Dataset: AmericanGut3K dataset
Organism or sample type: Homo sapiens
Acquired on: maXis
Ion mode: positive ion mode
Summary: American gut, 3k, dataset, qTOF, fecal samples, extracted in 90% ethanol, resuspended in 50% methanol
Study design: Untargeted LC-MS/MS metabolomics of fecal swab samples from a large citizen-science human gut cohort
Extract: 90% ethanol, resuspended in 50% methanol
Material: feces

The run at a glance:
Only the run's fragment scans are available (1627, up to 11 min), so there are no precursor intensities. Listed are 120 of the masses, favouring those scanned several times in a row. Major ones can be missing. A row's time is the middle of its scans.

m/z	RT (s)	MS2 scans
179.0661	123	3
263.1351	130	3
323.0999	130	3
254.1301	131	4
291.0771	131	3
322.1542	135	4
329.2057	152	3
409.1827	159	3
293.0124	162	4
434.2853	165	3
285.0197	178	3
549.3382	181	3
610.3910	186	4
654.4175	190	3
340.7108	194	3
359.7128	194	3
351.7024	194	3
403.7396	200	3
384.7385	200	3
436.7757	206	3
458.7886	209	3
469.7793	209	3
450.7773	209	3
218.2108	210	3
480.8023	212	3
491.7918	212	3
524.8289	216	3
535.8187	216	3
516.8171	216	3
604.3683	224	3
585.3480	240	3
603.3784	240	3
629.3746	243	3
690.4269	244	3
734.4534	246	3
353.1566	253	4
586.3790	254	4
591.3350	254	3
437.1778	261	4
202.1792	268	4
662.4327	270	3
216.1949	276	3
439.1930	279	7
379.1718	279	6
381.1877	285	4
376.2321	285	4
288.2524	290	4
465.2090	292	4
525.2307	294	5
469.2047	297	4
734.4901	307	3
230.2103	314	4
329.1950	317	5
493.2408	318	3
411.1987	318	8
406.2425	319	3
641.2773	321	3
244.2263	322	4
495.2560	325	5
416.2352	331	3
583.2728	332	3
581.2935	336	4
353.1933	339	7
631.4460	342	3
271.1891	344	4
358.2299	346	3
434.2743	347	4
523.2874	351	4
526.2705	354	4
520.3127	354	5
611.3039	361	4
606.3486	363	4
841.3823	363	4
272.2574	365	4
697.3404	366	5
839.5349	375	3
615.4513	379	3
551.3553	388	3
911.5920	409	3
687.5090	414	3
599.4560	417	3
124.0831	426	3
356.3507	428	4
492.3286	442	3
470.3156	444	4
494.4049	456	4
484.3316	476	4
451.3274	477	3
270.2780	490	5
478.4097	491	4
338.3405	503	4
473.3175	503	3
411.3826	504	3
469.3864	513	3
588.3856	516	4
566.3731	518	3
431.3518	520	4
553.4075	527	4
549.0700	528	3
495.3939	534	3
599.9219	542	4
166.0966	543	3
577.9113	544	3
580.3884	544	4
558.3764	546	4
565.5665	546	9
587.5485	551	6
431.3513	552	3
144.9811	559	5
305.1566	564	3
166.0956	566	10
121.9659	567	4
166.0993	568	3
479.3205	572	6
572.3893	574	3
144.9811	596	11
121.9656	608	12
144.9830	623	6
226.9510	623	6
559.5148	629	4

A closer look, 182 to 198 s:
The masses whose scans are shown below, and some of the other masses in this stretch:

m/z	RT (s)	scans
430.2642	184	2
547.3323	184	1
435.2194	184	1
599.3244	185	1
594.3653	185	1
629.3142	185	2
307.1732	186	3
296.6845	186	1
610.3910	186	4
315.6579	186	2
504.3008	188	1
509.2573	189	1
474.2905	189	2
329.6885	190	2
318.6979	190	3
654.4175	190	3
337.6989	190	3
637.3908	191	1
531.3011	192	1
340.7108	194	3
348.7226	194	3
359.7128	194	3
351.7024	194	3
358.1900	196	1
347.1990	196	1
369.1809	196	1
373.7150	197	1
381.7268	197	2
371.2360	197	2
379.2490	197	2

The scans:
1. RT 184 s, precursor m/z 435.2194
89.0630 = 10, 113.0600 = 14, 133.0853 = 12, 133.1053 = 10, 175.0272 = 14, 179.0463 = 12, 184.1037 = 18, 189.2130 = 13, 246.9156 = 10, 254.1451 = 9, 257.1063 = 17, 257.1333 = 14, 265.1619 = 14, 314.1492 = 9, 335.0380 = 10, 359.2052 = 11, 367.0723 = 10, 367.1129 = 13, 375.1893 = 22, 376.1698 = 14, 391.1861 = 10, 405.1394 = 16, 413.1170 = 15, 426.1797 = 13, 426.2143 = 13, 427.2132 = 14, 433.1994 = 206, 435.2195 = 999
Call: Tentative composition C18H36NaO10+. Another ion of the same compound would help confirm this.

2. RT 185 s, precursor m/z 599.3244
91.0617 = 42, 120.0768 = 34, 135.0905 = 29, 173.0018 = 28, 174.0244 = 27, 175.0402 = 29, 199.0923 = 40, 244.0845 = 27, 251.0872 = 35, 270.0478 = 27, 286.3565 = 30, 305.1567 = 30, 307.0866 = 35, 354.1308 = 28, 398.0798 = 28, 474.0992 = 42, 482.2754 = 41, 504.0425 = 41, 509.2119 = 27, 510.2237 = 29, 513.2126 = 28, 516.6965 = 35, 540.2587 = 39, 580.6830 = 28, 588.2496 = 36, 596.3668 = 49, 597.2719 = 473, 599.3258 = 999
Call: Tentative composition C25H52NaO14+. Another ion of the same compound would help confirm this.

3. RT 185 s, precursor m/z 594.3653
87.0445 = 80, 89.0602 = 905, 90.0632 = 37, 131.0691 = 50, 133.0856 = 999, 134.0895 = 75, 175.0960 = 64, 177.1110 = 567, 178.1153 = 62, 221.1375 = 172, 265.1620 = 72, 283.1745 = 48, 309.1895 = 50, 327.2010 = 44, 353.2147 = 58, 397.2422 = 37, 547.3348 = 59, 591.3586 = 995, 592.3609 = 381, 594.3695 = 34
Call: C25H56NO14+; most likely C25H52O14 as [M+NH4]+. No structure assigned.
Fragment ions:
87.0445: C4H7O2+
89.0602: C4H9O2+
131.0691: C6H11O3+
175.0960: C8H15O4+
221.1375: C10H21O5+
283.1745: C12H27O7+
309.1895: C14H29O7+
327.2010: C14H31O8+
547.3348: C24H51O13+ loss of CH5NO
594.3695: precursor
Possible structures for C25H52O14 [M+NH4]+ (probability):
OCCOCCOCCOCCOCCOCCOCCOCCOCCOCCOCCOCCOCO (in silico), p=8%
OCCOCCOCCOCCOCCOCCOCCOCCOCCOCCOCCOCC(O)CO (in silico), p=5%
none of these, p=87%

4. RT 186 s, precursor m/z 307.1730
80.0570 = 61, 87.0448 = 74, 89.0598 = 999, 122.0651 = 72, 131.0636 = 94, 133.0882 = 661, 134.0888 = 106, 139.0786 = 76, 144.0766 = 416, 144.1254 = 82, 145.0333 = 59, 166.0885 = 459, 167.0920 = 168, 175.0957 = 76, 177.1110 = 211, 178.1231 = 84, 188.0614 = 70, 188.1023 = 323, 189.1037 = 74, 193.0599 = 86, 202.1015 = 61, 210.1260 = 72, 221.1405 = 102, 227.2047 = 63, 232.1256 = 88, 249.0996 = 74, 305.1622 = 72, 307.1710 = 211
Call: Small ions: 89.0598 C4H9O2+, 87.0448 C4H7O2+. Often a marker: 89.0598 (polyethylene glycol unit); isomers are possible.

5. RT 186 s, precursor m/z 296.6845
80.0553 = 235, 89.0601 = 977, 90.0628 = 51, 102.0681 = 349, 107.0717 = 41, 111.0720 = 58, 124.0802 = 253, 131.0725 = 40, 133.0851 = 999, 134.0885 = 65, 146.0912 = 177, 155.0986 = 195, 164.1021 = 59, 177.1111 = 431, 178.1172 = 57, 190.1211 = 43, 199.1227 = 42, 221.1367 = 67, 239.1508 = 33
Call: Small ions: 89.0601 C4H9O2+. Often a marker: 89.0601 (polyethylene glycol unit); isomers are possible.

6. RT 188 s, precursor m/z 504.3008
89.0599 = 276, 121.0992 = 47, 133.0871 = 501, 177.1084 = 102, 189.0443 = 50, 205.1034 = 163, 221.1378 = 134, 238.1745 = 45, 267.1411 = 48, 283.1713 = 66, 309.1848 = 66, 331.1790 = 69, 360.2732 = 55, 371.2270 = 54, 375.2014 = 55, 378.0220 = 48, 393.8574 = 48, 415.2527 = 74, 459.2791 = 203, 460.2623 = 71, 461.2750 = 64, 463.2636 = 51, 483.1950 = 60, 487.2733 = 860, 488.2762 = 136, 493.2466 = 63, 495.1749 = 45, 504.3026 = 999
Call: Tentative composition C21H46NO12+. A better scan would help confirm this.
Fragment ions:
89.0599: C4H9O2+
221.1378: C10H21O5+
360.2732: C19H38NO5+
371.2270: C16H35O9+
375.2014: C18H31O8+
415.2527: C18H39O10+ loss of C3H7NO2
459.2791: C20H43O11+ loss of CH3NO
487.2733: C21H43O12+ loss of NH3
504.3026: precursor

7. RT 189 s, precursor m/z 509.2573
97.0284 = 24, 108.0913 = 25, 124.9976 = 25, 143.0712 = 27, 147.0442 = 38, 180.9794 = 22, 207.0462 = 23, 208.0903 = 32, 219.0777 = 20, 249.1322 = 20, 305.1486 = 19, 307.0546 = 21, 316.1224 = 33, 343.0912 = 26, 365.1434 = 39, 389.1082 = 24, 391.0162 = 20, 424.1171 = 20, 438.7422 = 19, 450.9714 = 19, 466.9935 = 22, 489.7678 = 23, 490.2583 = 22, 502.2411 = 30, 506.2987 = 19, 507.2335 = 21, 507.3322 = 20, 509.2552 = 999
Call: Tentative composition C21H42NaO12+. Another ion of the same compound would help confirm this.

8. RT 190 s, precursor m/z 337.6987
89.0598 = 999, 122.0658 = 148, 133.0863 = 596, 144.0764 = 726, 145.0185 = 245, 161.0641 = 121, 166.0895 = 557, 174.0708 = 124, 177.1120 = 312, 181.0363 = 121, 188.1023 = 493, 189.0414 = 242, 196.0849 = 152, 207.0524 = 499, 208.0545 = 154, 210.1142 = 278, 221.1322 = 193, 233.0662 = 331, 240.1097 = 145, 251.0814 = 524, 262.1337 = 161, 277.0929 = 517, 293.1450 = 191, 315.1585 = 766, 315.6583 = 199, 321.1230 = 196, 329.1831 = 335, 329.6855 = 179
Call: Small ions: 89.0598 C4H9O2+. Often a marker: 89.0598 (polyethylene glycol unit); isomers are possible.

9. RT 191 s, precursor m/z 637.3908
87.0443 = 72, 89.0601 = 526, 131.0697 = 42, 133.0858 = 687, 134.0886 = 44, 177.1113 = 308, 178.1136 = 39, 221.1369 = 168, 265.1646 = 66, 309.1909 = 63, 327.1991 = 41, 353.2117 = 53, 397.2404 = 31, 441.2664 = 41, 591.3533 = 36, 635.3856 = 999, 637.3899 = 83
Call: [M+H]+ of C28H58O15; best candidate, uncertain: HO-PEG14-OH, OCCOCCOCCOCCOCCOCCOCCOCCOCCOCCOCCOCCOCCOCCO. What was isolated is the M+2 isotope of that ion.

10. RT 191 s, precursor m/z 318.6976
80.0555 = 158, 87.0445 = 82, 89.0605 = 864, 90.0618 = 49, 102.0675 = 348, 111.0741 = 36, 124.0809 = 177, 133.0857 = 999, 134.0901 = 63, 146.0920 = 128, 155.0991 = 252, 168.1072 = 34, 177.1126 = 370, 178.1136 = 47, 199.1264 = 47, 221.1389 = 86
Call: Small ions: 89.0605 C4H9O2+, 87.0445 C4H7O2+. Often a marker: 89.0605 (polyethylene glycol unit); isomers are possible.

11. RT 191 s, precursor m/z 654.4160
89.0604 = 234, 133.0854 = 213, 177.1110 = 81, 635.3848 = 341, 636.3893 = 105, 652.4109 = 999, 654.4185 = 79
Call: [M+NH4]+ of C28H58O15; best candidate, uncertain: HO-PEG14-OH, OCCOCCOCCOCCOCCOCCOCCOCCOCCOCCOCCOCCOCCOCCO. What was isolated is the M+2 isotope of that ion.

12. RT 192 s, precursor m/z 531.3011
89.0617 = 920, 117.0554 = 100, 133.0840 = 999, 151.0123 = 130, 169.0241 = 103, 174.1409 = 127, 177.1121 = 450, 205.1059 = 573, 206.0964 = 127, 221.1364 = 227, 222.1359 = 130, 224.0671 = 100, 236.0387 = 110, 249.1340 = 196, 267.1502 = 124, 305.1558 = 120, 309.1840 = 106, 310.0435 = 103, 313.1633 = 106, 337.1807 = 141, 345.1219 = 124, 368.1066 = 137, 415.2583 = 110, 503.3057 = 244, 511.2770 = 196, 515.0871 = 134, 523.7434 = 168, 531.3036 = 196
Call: Ion formula C23H47O13+; adduct and structure open. A better scan would help confirm this. Much of the strong signal is not assigned to this ion.

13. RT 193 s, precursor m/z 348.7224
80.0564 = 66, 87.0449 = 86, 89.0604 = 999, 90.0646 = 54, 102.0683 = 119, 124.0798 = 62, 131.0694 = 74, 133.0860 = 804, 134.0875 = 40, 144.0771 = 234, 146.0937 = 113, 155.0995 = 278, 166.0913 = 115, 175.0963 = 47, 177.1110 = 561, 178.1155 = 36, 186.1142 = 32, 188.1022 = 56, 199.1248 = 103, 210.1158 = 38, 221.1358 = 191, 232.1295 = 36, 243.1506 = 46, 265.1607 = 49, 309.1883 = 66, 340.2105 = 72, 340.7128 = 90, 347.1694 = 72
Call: Small ions: 89.0604 C4H9O2+. Often a marker: 89.0604 (polyethylene glycol unit); isomers are possible.

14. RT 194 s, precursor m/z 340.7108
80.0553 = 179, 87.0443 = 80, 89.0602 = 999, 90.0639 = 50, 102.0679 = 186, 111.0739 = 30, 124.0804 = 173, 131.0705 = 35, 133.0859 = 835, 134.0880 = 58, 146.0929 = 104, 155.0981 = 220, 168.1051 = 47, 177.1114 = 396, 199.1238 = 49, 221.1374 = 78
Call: Small ions: 89.0602 C4H9O2+, 87.0443 C4H7O2+. Often a marker: 89.0602 (polyethylene glycol unit); isomers are possible.

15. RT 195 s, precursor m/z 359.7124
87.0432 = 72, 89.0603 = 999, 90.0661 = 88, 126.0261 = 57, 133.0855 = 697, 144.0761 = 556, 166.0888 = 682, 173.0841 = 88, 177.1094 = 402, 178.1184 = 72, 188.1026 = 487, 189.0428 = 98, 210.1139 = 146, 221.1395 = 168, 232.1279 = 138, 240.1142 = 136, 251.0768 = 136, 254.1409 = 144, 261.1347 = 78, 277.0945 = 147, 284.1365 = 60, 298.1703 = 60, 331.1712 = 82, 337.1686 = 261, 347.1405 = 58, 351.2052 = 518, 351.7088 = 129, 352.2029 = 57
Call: Small ions: 144.0761 C5H10N3O2+, 89.0603 C4H9O2+, 87.0432 C4H7O2+. Often a marker: 89.0603 (polyethylene glycol unit); isomers are possible.

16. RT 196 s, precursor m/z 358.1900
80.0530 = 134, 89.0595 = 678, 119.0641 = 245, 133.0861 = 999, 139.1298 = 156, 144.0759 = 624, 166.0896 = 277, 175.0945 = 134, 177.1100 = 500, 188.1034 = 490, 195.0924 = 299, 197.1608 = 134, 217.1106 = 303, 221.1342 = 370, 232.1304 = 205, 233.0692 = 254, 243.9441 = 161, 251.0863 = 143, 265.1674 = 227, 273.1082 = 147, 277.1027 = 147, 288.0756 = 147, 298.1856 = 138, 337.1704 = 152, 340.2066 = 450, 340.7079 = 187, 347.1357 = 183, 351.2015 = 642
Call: Small ions: 144.0759 C5H10N3O2+, 89.0595 C4H9O2+. Often a marker: 89.0595 (polyethylene glycol unit); isomers are possible.

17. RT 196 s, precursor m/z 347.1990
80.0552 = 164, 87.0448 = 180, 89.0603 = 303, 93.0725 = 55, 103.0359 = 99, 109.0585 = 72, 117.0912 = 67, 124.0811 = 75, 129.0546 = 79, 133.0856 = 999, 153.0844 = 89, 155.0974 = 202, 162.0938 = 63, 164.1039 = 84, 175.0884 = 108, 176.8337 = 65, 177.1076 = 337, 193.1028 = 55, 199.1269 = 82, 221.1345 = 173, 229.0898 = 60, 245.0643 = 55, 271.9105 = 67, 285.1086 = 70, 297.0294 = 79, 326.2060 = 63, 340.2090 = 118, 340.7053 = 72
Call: Small ions: 117.0912 C6H13O2+, 89.0603 C4H9O2+, 87.0448 C4H7O2+. Often a marker: 89.0603 (polyethylene glycol unit); isomers are possible.

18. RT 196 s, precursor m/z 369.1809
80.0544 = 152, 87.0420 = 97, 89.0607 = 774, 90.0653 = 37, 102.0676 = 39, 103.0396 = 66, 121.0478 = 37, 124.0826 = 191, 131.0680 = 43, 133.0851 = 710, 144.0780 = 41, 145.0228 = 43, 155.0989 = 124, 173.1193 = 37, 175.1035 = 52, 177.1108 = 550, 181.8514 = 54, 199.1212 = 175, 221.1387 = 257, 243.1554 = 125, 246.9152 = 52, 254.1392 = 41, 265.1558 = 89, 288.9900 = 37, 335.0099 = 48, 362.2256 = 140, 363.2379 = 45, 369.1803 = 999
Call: Tentative composition C21H25N2O4+. A better scan would help confirm this.

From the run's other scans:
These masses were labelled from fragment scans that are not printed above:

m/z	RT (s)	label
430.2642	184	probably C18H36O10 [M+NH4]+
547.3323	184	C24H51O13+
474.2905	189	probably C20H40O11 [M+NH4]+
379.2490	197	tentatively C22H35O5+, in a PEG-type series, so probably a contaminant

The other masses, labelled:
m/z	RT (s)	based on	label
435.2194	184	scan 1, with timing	probably [M+Na]+ of the molecule that gives 430.2642 (C18H36O10)
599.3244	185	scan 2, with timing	probably [M+Na]+ of the molecule that gives 594.3653 (C25H52O14)
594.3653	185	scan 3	probably C25H52O14 [M+NH4]+
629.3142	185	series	probably a PEG-type polymer or detergent, one of a series 44.026 Da apart in neutral mass
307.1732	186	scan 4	unknown
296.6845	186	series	probably a PEG-type polymer or detergent, one of a series 44.026 Da apart in neutral mass
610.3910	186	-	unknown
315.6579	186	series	probably a PEG-type polymer or detergent, one of a series 44.026 Da apart in neutral mass
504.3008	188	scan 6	tentatively C21H46NO12+
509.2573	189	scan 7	tentatively C21H42NaO12+
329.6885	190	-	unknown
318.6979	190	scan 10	unknown
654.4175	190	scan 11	perhaps an isotope peak of C28H62NO15+
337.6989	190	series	probably a PEG-type polymer or detergent, one of a series 44.026 Da apart in neutral mass
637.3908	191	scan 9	perhaps an isotope peak of C28H59O15+
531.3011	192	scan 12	probably C23H47O13+ (the spectrum may be mixed)
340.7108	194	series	probably a PEG-type polymer or detergent, one of a series 44.026 Da apart in neutral mass
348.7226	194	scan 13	unknown
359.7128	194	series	probably a PEG-type polymer or detergent, one of a series 44.026 Da apart in neutral mass
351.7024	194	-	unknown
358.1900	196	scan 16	unknown
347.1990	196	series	probably a PEG-type polymer or detergent, one of a series 44.026 Da apart in neutral mass
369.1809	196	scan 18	tentatively C21H25N2O4+
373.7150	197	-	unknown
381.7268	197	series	probably a PEG-type polymer or detergent, one of a series 44.026 Da apart in neutral mass
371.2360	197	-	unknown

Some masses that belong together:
- At 184 s, 2 masses probably come from one molecule, C18H36O10: 430.2642 [M+NH4]+ and 435.2194 [M+Na]+.
- At 185 s, 2 masses probably come from one molecule, C25H52O14: 594.3653 [M+NH4]+ and 599.3244 [M+Na]+.